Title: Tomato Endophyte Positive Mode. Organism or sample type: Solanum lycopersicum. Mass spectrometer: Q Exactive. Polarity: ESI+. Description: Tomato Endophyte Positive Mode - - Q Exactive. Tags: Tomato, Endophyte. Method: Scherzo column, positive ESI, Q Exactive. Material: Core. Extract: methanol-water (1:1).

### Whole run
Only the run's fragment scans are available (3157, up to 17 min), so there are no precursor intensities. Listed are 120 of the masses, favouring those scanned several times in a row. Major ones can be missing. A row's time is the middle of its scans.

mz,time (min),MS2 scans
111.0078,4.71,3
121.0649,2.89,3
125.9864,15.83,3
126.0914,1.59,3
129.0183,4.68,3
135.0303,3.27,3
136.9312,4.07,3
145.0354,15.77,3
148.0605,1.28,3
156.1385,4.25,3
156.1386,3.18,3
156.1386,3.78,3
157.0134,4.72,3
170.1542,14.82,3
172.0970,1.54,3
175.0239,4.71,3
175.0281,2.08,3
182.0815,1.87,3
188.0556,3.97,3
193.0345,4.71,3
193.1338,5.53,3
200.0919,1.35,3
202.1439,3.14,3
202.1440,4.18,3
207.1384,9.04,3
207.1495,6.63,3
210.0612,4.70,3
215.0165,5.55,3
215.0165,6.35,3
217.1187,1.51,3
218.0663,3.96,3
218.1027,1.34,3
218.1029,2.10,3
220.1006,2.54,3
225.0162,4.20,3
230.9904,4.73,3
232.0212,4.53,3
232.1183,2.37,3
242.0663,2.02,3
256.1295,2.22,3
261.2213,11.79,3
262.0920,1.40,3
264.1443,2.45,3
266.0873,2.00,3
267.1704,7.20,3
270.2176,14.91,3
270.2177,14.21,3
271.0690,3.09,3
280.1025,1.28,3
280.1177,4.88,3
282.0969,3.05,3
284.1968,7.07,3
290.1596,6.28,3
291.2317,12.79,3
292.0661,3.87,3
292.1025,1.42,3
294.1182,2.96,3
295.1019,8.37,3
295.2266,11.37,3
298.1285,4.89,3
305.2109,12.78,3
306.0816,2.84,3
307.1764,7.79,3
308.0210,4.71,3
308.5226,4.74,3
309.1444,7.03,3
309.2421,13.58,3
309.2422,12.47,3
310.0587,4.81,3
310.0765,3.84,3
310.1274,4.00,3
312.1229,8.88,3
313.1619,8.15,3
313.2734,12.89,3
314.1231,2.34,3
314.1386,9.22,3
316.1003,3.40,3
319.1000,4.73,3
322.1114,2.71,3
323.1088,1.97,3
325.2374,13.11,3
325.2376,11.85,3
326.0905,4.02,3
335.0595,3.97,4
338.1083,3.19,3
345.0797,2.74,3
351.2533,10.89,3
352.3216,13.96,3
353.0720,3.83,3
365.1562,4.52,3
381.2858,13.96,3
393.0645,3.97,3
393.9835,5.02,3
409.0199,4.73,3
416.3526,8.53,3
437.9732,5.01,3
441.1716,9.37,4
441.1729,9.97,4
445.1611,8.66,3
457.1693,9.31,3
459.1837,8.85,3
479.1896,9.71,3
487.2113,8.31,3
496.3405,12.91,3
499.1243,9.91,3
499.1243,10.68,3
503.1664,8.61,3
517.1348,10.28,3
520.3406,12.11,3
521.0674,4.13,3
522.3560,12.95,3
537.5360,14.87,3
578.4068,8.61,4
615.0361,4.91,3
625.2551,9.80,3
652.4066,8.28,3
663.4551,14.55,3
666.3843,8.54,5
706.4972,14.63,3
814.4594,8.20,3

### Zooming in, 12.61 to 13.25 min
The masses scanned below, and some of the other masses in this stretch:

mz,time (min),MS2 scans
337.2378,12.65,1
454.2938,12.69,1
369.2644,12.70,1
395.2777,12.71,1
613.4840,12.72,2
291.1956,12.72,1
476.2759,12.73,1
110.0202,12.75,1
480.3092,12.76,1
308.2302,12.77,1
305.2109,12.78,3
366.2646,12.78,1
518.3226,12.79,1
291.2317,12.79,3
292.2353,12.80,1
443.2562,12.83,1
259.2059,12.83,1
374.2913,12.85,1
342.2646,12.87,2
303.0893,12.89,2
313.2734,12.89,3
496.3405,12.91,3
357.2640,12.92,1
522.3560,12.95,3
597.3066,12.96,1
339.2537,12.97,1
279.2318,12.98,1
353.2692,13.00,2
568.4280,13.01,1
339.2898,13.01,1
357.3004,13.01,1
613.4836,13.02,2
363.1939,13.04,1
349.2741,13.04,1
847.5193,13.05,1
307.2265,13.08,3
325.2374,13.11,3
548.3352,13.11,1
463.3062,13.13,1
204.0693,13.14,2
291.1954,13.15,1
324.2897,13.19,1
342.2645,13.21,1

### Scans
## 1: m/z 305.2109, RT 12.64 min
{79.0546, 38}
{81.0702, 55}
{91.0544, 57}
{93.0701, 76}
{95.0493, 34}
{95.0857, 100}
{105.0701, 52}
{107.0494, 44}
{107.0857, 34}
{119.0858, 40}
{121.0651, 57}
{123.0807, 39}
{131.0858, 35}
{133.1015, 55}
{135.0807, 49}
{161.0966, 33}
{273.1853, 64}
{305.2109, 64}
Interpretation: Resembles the [M+H-H2O]+ spectrum of FA 18:3;O2 (m/z 293.2111); the precursor differs by +C. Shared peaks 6, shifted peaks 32. Ion formula C19H29O3+. The link is tentative.
Annotated peaks: 305.2109: C19H29O3+ precursor | 161.0966: C11H13O+ | 135.0807: C9H11O+ | 133.1015: C10H13+ | 131.0858: C10H11+ | 123.0807: C8H11O+ | 121.0651: C8H9O+ | 119.0858: C9H11+ | 107.0857: C8H11+ | 107.0494: C7H7O+ | 105.0701: C8H9+ | 95.0857: C7H11+ | 95.0493: C6H7O+ | 93.0701: C7H9+ | 91.0544: C7H7+ | 81.0702: C6H9+ | 79.0546: C6H7+

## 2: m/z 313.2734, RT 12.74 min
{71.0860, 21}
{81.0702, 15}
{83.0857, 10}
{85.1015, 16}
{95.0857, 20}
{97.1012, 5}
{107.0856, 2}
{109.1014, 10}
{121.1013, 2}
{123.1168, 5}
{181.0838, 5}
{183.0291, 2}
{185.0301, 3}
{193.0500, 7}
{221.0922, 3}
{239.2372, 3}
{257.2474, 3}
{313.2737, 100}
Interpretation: Composition C19H37O3+; not identified further. Estimated probability 1.00. Likely class: Glycerolipids.
Annotated peaks: 313.2737: C19H37O3+ precursor | 257.2474: C16H33O2+ | 239.2372: C16H31O+ | 123.1168: C9H15+ | 121.1013: C9H13+ | 109.1014: C8H13+ | 107.0856: C8H11+ | 97.1012: C7H13+ | 95.0857: C7H11+ | 85.1015: C6H13+ | 83.0857: C6H11+ | 81.0702: C6H9+ | 71.0860: C5H11+

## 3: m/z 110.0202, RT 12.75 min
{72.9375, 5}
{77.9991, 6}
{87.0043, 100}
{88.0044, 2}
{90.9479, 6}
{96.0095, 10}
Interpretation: Likely inorganic or metal-containing ion. Estimated probability 0.92.

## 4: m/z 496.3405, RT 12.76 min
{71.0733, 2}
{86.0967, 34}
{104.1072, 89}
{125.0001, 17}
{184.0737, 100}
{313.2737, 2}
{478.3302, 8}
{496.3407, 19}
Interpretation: [M+H]+ of LPC 16:0, C24H50NO7P (rule-based lipid annotation). The spectrum gives chain length, not branching or attachment site.
Annotated peaks: 496.3407: C24H51NO7P+ precursor | 478.3302: C24H49NO6P+ | 184.0737: C5H15NO4P+ | 125.0001: C2H6O4P+ | 104.1072: C5H14NO+ | 86.0967: C5H12N+

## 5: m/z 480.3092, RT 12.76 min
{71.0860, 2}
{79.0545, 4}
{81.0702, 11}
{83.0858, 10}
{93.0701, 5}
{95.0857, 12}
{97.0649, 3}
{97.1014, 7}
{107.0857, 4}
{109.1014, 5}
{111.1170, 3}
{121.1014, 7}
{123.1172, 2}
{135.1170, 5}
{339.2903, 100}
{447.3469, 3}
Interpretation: Fragments are those of a lysophosphatidylethanolamine. Mass fits LPE 18:1, C23H46NO7P, as [M+H]+. The chain is known only by its carbons and double bonds.
Annotated peaks: 339.2903: C21H39O3+ | 135.1170: C10H15+ | 121.1014: C9H13+ | 109.1014: C8H13+ | 97.1014: C7H13+ | 95.0857: C7H11+ | 93.0701: C7H9+ | 83.0858: C6H11+ | 81.0702: C6H9+ | 79.0545: C6H7+

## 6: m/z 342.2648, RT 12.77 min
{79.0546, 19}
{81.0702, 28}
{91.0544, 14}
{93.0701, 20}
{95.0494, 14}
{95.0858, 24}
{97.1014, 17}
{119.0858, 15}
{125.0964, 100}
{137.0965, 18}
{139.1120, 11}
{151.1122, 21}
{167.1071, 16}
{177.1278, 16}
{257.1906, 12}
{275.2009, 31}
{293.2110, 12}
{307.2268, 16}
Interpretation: Composition C19H36NO4+; not identified further. Estimated probability 0.99.
Annotated peaks: 307.2268: C19H31O3+ | 293.2110: C18H29O3+ | 275.2009: C18H27O2+ | 257.1906: C18H25O+ | 177.1278: C12H17O+ | 167.1071: C10H15O2+ | 151.1122: C10H15O+ | 139.1120: C9H15O+ | 137.0965: C9H13O+ | 125.0964: C8H13O+ | 119.0858: C9H11+ | 97.1014: C7H13+ | 95.0858: C7H11+ | 95.0494: C6H7O+ | 93.0701: C7H9+ | 91.0544: C7H7+ | 81.0702: C6H9+ | 79.0546: C6H7+

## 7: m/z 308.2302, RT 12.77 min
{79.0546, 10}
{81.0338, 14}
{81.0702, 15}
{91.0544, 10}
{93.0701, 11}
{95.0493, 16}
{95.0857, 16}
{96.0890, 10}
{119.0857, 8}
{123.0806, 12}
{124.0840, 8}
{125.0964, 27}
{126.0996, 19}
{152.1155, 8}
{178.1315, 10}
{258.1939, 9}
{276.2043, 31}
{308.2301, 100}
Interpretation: Composition C19H31O3+; not identified further. The selected precursor is its M+1 isotope peak. Estimated probability 0.94.

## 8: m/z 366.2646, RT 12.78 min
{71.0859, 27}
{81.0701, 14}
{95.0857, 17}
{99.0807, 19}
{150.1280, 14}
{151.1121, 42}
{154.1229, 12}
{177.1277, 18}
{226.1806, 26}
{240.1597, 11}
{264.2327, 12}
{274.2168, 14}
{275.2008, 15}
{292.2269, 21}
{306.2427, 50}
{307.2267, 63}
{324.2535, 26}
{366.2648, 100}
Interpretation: Composition C21H36NO4+; not identified further. Estimated probability 0.99.
Annotated peaks: 366.2648: C21H36NO4+ precursor | 324.2535: C19H34NO3+ | 307.2267: C19H31O3+ | 306.2427: C19H32NO2+ | 292.2269: C18H30NO2+ | 275.2008: C18H27O2+ | 274.2168: C18H28NO+ | 264.2327: C17H30NO+ | 240.1597: C13H22NO3+ | 226.1806: C13H24NO2+ | 177.1277: C12H17O+ | 154.1229: C9H16NO+ | 151.1121: C10H15O+ | 150.1280: C10H16N+ | 99.0807: C6H11O+ | 95.0857: C7H11+ | 81.0701: C6H9+ | 71.0859: C5H11+

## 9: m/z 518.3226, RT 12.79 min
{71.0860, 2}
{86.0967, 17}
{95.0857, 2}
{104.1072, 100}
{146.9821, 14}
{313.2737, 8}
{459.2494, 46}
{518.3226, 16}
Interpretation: LPC 16:0, C24H50NO7P, [M+Na]+ (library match).
Annotated peaks: 518.3226: C24H50NNaO7P+ precursor | 459.2494: C21H41NaO7P+ | 313.2737: C19H37O3+ | 146.9821: C2H5NaO4P+ | 104.1072: C5H14NO+ | 95.0857: C7H11+ | 86.0967: C5H12N+

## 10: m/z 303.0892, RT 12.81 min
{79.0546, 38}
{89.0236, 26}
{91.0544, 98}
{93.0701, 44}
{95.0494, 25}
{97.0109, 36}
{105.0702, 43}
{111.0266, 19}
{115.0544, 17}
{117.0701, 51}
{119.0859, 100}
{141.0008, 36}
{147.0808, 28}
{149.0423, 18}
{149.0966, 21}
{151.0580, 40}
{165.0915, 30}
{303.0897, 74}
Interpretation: Ranked ion formulas (unconfirmed): C13H19O6S+ 0.58. The first would be C13H18O6S as [M+H]+. If C13H19O6S+: assigned product ions: 165.0915 C10H13O2+, 151.0580 C9H11S+, 149.0966 C10H13O+, 149.0423 C9H9S+, 147.0808 C10H11O+, 141.0008 C6H5O2S+, 119.0859 C9H11+, 117.0701 C9H9+, 115.0544 C9H7+, 111.0266 C6H7S+, 105.0702 C8H9+, 97.0109 C5H5S+, 95.0494 C6H7O+, 93.0701 C7H9+, 91.0544 C7H7+, 89.0236 C3H5O3+, 79.0546 C6H7+.

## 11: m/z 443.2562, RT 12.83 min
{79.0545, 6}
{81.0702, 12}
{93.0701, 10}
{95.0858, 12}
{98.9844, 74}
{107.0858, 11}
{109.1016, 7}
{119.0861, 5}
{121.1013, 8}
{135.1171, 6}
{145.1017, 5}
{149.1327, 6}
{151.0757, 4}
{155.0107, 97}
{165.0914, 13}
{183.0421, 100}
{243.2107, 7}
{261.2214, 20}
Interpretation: Best ion formula, uncertain: C23H40O6P+. Another ion of the same compound would help confirm this. Estimated probability 0.86.
Annotated peaks: 261.2214: C18H29O+ | 243.2107: C18H27+ | 183.0421: C5H12O5P+ | 165.0914: C10H13O2+ | 155.0107: C3H8O5P+ | 151.0757: C9H11O2+ | 149.1327: C11H17+ | 145.1017: C11H13+ | 135.1171: C10H15+ | 121.1013: C9H13+ | 119.0861: C9H11+ | 109.1016: C8H13+ | 107.0858: C8H11+ | 98.9844: H4O4P+ | 95.0858: C7H11+ | 93.0701: C7H9+ | 81.0702: C6H9+ | 79.0545: C6H7+

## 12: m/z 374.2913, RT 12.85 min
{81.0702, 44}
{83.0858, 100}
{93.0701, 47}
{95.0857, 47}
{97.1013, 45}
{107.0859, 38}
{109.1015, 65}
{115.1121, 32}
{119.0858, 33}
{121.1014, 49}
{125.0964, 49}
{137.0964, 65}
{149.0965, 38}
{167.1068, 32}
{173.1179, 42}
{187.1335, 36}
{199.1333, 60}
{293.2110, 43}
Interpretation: Likely formula C20H36O5 ([M+NH4]+, ion C20H40NO5+). Estimated probability 0.79.
Annotated peaks: 293.2110: C18H29O3+ | 199.1333: C11H19O3+ | 187.1335: C10H19O3+ | 173.1179: C9H17O3+ | 167.1068: C10H15O2+ | 149.0965: C10H13O+ | 137.0964: C9H13O+ | 125.0964: C8H13O+ | 121.1014: C9H13+ | 119.0858: C9H11+ | 115.1121: C7H15O+ | 109.1015: C8H13+ | 107.0859: C8H11+ | 97.1013: C7H13+ | 95.0857: C7H11+ | 93.0701: C7H9+ | 83.0858: C6H11+ | 81.0702: C6H9+

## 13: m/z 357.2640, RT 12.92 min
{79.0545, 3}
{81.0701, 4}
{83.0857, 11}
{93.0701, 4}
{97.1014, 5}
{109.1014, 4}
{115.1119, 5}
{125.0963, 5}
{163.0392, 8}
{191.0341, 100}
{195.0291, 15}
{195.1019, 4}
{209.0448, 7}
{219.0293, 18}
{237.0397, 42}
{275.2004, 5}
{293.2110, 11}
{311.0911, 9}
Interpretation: Best ion formula, uncertain: C20H37O5+.

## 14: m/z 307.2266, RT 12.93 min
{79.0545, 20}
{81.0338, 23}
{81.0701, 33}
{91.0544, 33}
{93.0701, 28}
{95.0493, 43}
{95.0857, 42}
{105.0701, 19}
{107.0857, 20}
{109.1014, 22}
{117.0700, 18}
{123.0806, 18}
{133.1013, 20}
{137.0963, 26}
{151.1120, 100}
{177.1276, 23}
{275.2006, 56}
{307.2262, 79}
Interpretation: Level 3: related to FA 18:3;O, with +C (+12.0000 Da). (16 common, 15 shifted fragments) Ion C19H31O3+, neutral C19H30O3. The link is tentative.
Annotated peaks: 307.2262: C19H31O3+ precursor | 177.1276: C12H17O+ | 151.1120: C10H15O+ | 137.0963: C9H13O+ | 133.1013: C10H13+ | 123.0806: C8H11O+ | 117.0700: C9H9+ | 109.1014: C8H13+ | 107.0857: C8H11+ | 105.0701: C8H9+ | 95.0857: C7H11+ | 95.0493: C6H7O+ | 93.0701: C7H9+ | 91.0544: C7H7+ | 81.0701: C6H9+ | 81.0338: C5H5O+ | 79.0545: C6H7+

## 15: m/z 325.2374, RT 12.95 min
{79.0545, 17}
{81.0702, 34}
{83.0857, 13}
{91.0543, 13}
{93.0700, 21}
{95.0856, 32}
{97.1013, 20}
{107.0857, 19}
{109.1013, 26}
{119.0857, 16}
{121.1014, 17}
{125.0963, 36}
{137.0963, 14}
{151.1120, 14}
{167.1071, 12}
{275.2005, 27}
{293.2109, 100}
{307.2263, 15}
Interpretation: Likely formula C19H32O4 ([M+H]+, ion C19H33O4+). Estimated probability 0.97. Likely class: Fatty Acyls.
Annotated peaks: 307.2263: C19H31O3+ | 293.2109: C18H29O3+ | 275.2005: C18H27O2+ | 167.1071: C10H15O2+ | 151.1120: C10H15O+ | 137.0963: C9H13O+ | 125.0963: C8H13O+ | 121.1014: C9H13+ | 119.0857: C9H11+ | 109.1013: C8H13+ | 107.0857: C8H11+ | 97.1013: C7H13+ | 95.0856: C7H11+ | 93.0700: C7H9+ | 91.0543: C7H7+ | 83.0857: C6H11+ | 81.0702: C6H9+ | 79.0545: C6H7+

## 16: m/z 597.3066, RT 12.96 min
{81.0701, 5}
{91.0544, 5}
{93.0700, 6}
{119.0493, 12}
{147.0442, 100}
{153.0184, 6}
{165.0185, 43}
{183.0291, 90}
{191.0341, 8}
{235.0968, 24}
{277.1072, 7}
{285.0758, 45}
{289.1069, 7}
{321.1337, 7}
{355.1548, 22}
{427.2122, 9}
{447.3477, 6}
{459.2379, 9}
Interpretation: Composition C34H45O9+; not identified further. Estimated probability 0.90.
Annotated peaks: 459.2379: C26H35O7+ | 427.2122: C25H31O6+ | 355.1548: C21H23O5+ | 321.1337: C17H21O6+ | 289.1069: C16H17O5+ | 285.0758: C16H13O5+ | 277.1072: C15H17O5+ | 235.0968: C13H15O4+ | 191.0341: C10H7O4+ | 183.0291: C8H7O5+ | 165.0185: C8H5O4+ | 153.0184: C7H5O4+ | 147.0442: C9H7O2+ | 119.0493: C8H7O+ | 93.0700: C7H9+ | 91.0544: C7H7+ | 81.0701: C6H9+

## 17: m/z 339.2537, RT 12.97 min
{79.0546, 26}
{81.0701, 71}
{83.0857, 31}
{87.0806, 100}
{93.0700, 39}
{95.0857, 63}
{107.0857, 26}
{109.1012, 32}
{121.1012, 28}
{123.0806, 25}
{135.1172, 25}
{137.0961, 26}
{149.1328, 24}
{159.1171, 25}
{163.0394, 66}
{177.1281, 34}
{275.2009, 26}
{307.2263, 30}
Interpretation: Likely formula C20H34O4 ([M+H]+, ion C20H35O4+). Estimated probability 0.82.
Candidates for C20H34O4 [M+H]+, with the chance of each: 0.10 dimethyl octadec-9-ynedioate, COC(=O)CCCCCCCC#CCCCCCCCC(=O)OC | 0.05 CCCC(CC(=O)C=CC=CCCCCCCCC(=O)OC)OC (in silico) | 0.04 dimethyl 2-butyltetradeca-3,5-dienedioate, CCCCC(C=CC=CCCCCCCCC(=O)OC)C(=O)OC | 0.81 not listed
Annotated peaks: 307.2263: C19H31O3+ | 275.2009: C18H27O2+ | 177.1281: C12H17O+ | 159.1171: C12H15+ | 149.1328: C11H17+ | 137.0961: C9H13O+ | 135.1172: C10H15+ | 123.0806: C8H11O+ | 121.1012: C9H13+ | 109.1012: C8H13+ | 107.0857: C8H11+ | 95.0857: C7H11+ | 93.0700: C7H9+ | 87.0806: C5H11O+ | 83.0857: C6H11+ | 81.0701: C6H9+ | 79.0546: C6H7+

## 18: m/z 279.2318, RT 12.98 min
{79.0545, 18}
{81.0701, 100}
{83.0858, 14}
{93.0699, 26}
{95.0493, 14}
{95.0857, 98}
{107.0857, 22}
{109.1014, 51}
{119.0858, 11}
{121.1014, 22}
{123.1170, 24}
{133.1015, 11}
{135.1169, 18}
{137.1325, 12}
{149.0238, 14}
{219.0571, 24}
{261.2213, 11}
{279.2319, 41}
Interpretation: Composition C18H31O2+; not identified further. Estimated probability 1.00.
Annotated peaks: 279.2319: C18H31O2+ precursor | 261.2213: C18H29O+ | 137.1325: C10H17+ | 135.1169: C10H15+ | 133.1015: C10H13+ | 123.1170: C9H15+ | 121.1014: C9H13+ | 119.0858: C9H11+ | 109.1014: C8H13+ | 107.0857: C8H11+ | 95.0857: C7H11+ | 95.0493: C6H7O+ | 93.0699: C7H9+ | 83.0858: C6H11+ | 81.0701: C6H9+ | 79.0545: C6H7+

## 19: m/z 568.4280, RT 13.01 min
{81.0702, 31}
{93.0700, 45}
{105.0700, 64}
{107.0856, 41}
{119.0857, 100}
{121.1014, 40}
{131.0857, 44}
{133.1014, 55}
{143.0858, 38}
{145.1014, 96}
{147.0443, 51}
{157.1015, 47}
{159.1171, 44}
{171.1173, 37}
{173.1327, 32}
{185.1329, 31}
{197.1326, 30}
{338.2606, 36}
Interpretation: Low-mass fragments fit 173.1327 C13H17+, 171.1173 C13H15+, 159.1171 C12H15+, 157.1015 C12H13+, 145.1014 C11H13+, 143.0858 C11H11+, 133.1014 C10H13+, 131.0857 C10H11+, 121.1014 C9H13+, 119.0857 C9H11+, 107.0856 C8H11+, 105.0700 C8H9+, 93.0700 C7H9+, 81.0702 C6H9+. Ranked ion formulas (unconfirmed): C36H59NO2P+ 0.15.

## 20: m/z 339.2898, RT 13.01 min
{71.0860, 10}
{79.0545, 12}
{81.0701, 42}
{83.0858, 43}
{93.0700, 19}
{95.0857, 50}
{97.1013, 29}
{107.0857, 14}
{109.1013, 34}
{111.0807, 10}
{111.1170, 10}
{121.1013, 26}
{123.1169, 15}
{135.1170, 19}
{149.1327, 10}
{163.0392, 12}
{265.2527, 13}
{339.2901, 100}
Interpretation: Likely formula C21H40O4 ([M+H-H2O]+, ion C21H39O3+). Estimated probability 0.96.
Annotated peaks: 339.2901: C21H39O3+ precursor | 265.2527: C18H33O+ | 149.1327: C11H17+ | 135.1170: C10H15+ | 123.1169: C9H15+ | 121.1013: C9H13+ | 111.1170: C8H15+ | 111.0807: C7H11O+ | 109.1013: C8H13+ | 107.0857: C8H11+ | 97.1013: C7H13+ | 95.0857: C7H11+ | 93.0700: C7H9+ | 83.0858: C6H11+ | 81.0701: C6H9+ | 79.0545: C6H7+ | 71.0860: C5H11+

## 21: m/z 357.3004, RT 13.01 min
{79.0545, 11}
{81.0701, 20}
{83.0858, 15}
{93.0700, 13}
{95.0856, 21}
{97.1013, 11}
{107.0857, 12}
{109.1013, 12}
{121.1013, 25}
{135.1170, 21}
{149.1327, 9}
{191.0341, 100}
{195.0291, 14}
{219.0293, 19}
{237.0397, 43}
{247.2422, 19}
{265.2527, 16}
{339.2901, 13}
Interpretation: Appears at about the same time as scan 20, and the two masses fit one molecule, C21H40O4, as [M+H-H2O]+ there and [M+H]+ here. That would make the ion C21H41O4+.
Annotated peaks: 339.2901: C21H39O3+ | 265.2527: C18H33O+ | 247.2422: C18H31+ | 149.1327: C11H17+ | 135.1170: C10H15+ | 121.1013: C9H13+ | 109.1013: C8H13+ | 107.0857: C8H11+ | 97.1013: C7H13+ | 95.0856: C7H11+ | 93.0700: C7H9+ | 83.0858: C6H11+ | 81.0701: C6H9+ | 79.0545: C6H7+

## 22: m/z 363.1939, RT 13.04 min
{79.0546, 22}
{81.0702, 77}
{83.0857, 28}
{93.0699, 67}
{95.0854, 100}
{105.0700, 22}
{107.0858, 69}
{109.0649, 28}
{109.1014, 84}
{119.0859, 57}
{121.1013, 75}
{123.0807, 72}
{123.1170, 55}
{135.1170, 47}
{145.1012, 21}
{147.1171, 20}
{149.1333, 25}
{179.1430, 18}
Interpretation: Appears at about the same time as scan 15, and together they fit one molecule, C19H32O4, as [M+H]+ there and [M+K]+ here. Without that clue: Ion C22H28NaO3+; neutral C22H28O3, RDBE 9; structure open.
Annotated peaks: 179.1430: C12H19O+ | 149.1333: C11H17+ | 147.1171: C11H15+ | 145.1012: C11H13+ | 135.1170: C10H15+ | 123.1170: C9H15+ | 123.0807: C8H11O+ | 121.1013: C9H13+ | 119.0859: C9H11+ | 109.1014: C8H13+ | 109.0649: C7H9O+ | 107.0858: C8H11+ | 105.0700: C8H9+ | 95.0854: C7H11+ | 93.0699: C7H9+ | 83.0857: C6H11+ | 81.0702: C6H9+ | 79.0546: C6H7+

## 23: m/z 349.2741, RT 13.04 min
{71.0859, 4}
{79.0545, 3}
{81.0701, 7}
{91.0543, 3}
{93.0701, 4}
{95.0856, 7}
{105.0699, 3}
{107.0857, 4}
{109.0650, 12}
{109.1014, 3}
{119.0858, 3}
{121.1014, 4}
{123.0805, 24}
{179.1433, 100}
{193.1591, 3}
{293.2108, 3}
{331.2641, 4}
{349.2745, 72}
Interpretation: Tentatively 12,15-Epoxy-13,14-dimethyleicosa-10,12,14-trienoic acid, CCCCCc1oc(C=CCCCCCCCCC(=O)O)c(C)c1C or a related isomer (C22H36O3, [M+H]+). Estimated probability 0.54.
Annotated peaks: 349.2745: C22H37O3+ precursor | 179.1433: C12H19O+ | 123.0805: C8H11O+ | 109.0650: C7H9O+ | 95.0856: C7H11+ | 93.0701: C7H9+ | 81.0701: C6H9+

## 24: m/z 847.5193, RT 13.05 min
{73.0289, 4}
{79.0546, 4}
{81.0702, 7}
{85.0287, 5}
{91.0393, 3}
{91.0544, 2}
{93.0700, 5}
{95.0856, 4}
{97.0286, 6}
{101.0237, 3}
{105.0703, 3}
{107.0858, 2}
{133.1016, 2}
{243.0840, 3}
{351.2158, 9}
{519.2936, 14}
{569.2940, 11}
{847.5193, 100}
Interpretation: Likely formula C45H76O13 ([M+Na]+, ion C45H76NaO13+). Estimated probability 0.77.
Annotated peaks: 847.5193: C45H76NaO13+ precursor | 569.2940: C27H46NaO11+ | 519.2936: C27H44NaO8+ | 243.0840: C9H16NaO6+ | 133.1016: C10H13+ | 107.0858: C8H11+ | 105.0703: C8H9+ | 101.0237: C4H5O3+ | 97.0286: C5H5O2+ | 95.0856: C7H11+ | 93.0700: C7H9+ | 91.0544: C7H7+ | 91.0393: C3H7O3+ | 85.0287: C4H5O2+ | 81.0702: C6H9+ | 79.0546: C6H7+ | 73.0289: C3H5O2+

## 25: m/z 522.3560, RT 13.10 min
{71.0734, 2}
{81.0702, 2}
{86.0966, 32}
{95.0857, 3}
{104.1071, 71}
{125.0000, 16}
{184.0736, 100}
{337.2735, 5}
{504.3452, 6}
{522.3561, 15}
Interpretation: LPC 18:1, C26H52NO7P, [M+H]+; lysophosphatidylcholine by its class-specific fragments. Double-bond position and branching are not determined.
Annotated peaks: 522.3561: C26H53NO7P+ precursor | 504.3452: C26H51NO6P+ | 337.2735: C21H37O3+ | 184.0736: C5H15NO4P+ | 125.0000: C2H6O4P+ | 104.1071: C5H14NO+ | 86.0966: C5H12N+

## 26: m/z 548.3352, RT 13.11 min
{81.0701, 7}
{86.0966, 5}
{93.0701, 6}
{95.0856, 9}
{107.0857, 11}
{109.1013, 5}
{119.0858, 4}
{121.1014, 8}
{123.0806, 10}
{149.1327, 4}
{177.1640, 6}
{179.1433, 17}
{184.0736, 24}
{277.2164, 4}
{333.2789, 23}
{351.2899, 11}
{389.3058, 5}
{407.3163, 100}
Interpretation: Composition C27H51NO8P+; not identified further. Estimated probability 1.00.
Annotated peaks: 407.3163: C25H43O4+ | 389.3058: C25H41O3+ | 351.2899: C22H39O3+ | 333.2789: C22H37O2+ | 277.2164: C18H29O2+ | 184.0736: C5H15NO4P+ | 179.1433: C12H19O+ | 177.1640: C13H21+ | 123.0806: C8H11O+ | 121.1014: C9H13+ | 119.0858: C9H11+ | 109.1013: C8H13+ | 107.0857: C8H11+ | 95.0856: C7H11+ | 93.0701: C7H9+ | 86.0966: C5H12N+ | 81.0701: C6H9+

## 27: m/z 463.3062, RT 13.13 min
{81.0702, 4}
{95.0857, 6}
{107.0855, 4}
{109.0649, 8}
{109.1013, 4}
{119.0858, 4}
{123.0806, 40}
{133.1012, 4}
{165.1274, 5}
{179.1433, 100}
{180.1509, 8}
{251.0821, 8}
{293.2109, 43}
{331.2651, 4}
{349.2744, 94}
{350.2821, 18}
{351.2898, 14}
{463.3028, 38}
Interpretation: Composition C27H43O6+; not identified further. Estimated probability 0.96.
Annotated peaks: 463.3028: C27H43O6+ precursor | 351.2898: C22H39O3+ | 350.2821: C22H38O3+• | 349.2744: C22H37O3+ | 293.2109: C18H29O3+ | 179.1433: C12H19O+ | 165.1274: C11H17O+ | 123.0806: C8H11O+ | 109.1013: C8H13+ | 109.0649: C7H9O+ | 107.0855: C8H11+ | 95.0857: C7H11+ | 81.0702: C6H9+

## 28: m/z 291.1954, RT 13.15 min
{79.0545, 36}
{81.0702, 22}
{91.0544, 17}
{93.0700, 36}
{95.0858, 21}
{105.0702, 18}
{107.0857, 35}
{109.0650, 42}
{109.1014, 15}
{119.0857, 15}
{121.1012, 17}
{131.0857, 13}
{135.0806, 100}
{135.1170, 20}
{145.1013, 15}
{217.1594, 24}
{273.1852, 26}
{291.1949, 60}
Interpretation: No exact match. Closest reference: Normethandrone, CC1(O)CCC2C3CCC4=CC(=O)CCC4C3CCC21C ([M+H]+ 289.2162), shifted by +1.9793 (+O -CH2). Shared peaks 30, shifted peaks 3. Likely C18H26O3, observed as [M+H]+. The scaffold is a hypothesis.
Annotated peaks: 291.1949: C18H27O3+ precursor | 273.1852: C18H25O2+ | 145.1013: C11H13+ | 135.1170: C10H15+ | 135.0806: C9H11O+ | 131.0857: C10H11+ | 121.1012: C9H13+ | 119.0857: C9H11+ | 109.1014: C8H13+ | 109.0650: C7H9O+ | 107.0857: C8H11+ | 105.0702: C8H9+ | 95.0858: C7H11+ | 93.0700: C7H9+ | 91.0544: C7H7+ | 81.0702: C6H9+ | 79.0545: C6H7+

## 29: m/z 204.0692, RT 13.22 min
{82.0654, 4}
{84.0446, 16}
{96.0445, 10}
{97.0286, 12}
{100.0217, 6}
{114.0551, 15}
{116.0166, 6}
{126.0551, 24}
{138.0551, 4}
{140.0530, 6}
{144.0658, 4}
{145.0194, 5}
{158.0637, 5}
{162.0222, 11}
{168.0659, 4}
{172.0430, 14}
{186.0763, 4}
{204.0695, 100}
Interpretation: Composition C8H14NO3S+; not identified further. Estimated probability 0.95.
Annotated peaks: 204.0695: C8H14NO3S+ precursor | 172.0430: C7H10NO2S+ | 168.0659: C8H10NO3+ | 162.0222: C5H8NO3S+ | 158.0637: C7H12NOS+ | 144.0658: C6H10NO3+ | 140.0530: C7H10NS+ | 138.0551: C7H8NO2+ | 126.0551: C6H8NO2+ | 116.0166: C4H6NOS+ | 114.0551: C5H8NO2+ | 100.0217: C4H6NS+ | 97.0286: C5H5O2+ | 96.0445: C5H6NO+ | 84.0446: C4H6NO+ | 82.0654: C5H8N+

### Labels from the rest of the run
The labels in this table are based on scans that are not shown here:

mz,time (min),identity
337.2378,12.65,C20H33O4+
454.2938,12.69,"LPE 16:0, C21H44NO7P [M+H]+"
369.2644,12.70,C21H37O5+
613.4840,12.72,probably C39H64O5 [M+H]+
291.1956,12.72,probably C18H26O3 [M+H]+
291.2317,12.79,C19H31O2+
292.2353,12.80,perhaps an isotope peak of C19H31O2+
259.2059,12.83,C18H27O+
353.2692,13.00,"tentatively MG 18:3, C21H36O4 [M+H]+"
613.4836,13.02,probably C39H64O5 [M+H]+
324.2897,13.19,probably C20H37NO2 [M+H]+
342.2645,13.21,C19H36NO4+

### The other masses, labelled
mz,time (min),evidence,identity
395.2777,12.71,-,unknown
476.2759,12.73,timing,probably [M+Na]+ of the molecule that gives 454.2938 (LPE 16:0)
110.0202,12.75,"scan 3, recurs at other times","probably an inorganic or metal-containing ion (perhaps background, or a peak's tail)"
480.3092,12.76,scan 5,"LPE 18:1, C23H46NO7P [M+H]+"
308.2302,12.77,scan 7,perhaps an isotope peak of C19H31O3+
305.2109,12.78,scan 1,C19H29O3+
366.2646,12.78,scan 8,C21H36NO4+
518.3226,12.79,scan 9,"putatively LPC 16:0, C24H50NO7P [M+Na]+"
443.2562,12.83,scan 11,tentatively C23H40O6P+
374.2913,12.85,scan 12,probably C20H36O5 [M+NH4]+
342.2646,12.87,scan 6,C19H36NO4+
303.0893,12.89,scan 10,unknown
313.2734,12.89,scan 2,C19H37O3+
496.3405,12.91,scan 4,"LPC 16:0, C24H50NO7P [M+H]+"
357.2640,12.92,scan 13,tentatively C20H37O5+
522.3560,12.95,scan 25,"LPC 18:1, C26H52NO7P [M+H]+"
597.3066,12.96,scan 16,C34H45O9+
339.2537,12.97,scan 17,probably C20H34O4 [M+H]+
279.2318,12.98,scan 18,C18H31O2+
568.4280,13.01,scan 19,unknown
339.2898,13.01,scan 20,probably C21H40O4 [M+H-H2O]+
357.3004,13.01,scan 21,C21H41O4+
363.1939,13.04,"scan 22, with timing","C22H28NaO3+, though it may just be [M+K]+ of the molecule that gives 325.2374 (C19H32O4)"
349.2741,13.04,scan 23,"tentatively 12,15-Epoxy-13,14-dimethyleicosa-10,12,14-trienoic acid or an isomer, C22H36O3 [M+H]+"
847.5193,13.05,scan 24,probably C45H76O13 [M+Na]+
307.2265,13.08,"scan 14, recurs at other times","C19H31O3+ (perhaps background, or a peak's tail)"
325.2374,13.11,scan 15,probably C19H32O4 [M+H]+
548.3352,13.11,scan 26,C27H51NO8P+
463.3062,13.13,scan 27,C27H43O6+
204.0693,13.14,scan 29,C8H14NO3S+
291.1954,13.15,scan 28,probably C18H26O3 [M+H]+

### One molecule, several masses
- At 12.69 min, 2 masses probably come from one molecule, LPE 16:0 (C21H44NO7P): 454.2938 [M+H]+ and 476.2759 [M+Na]+.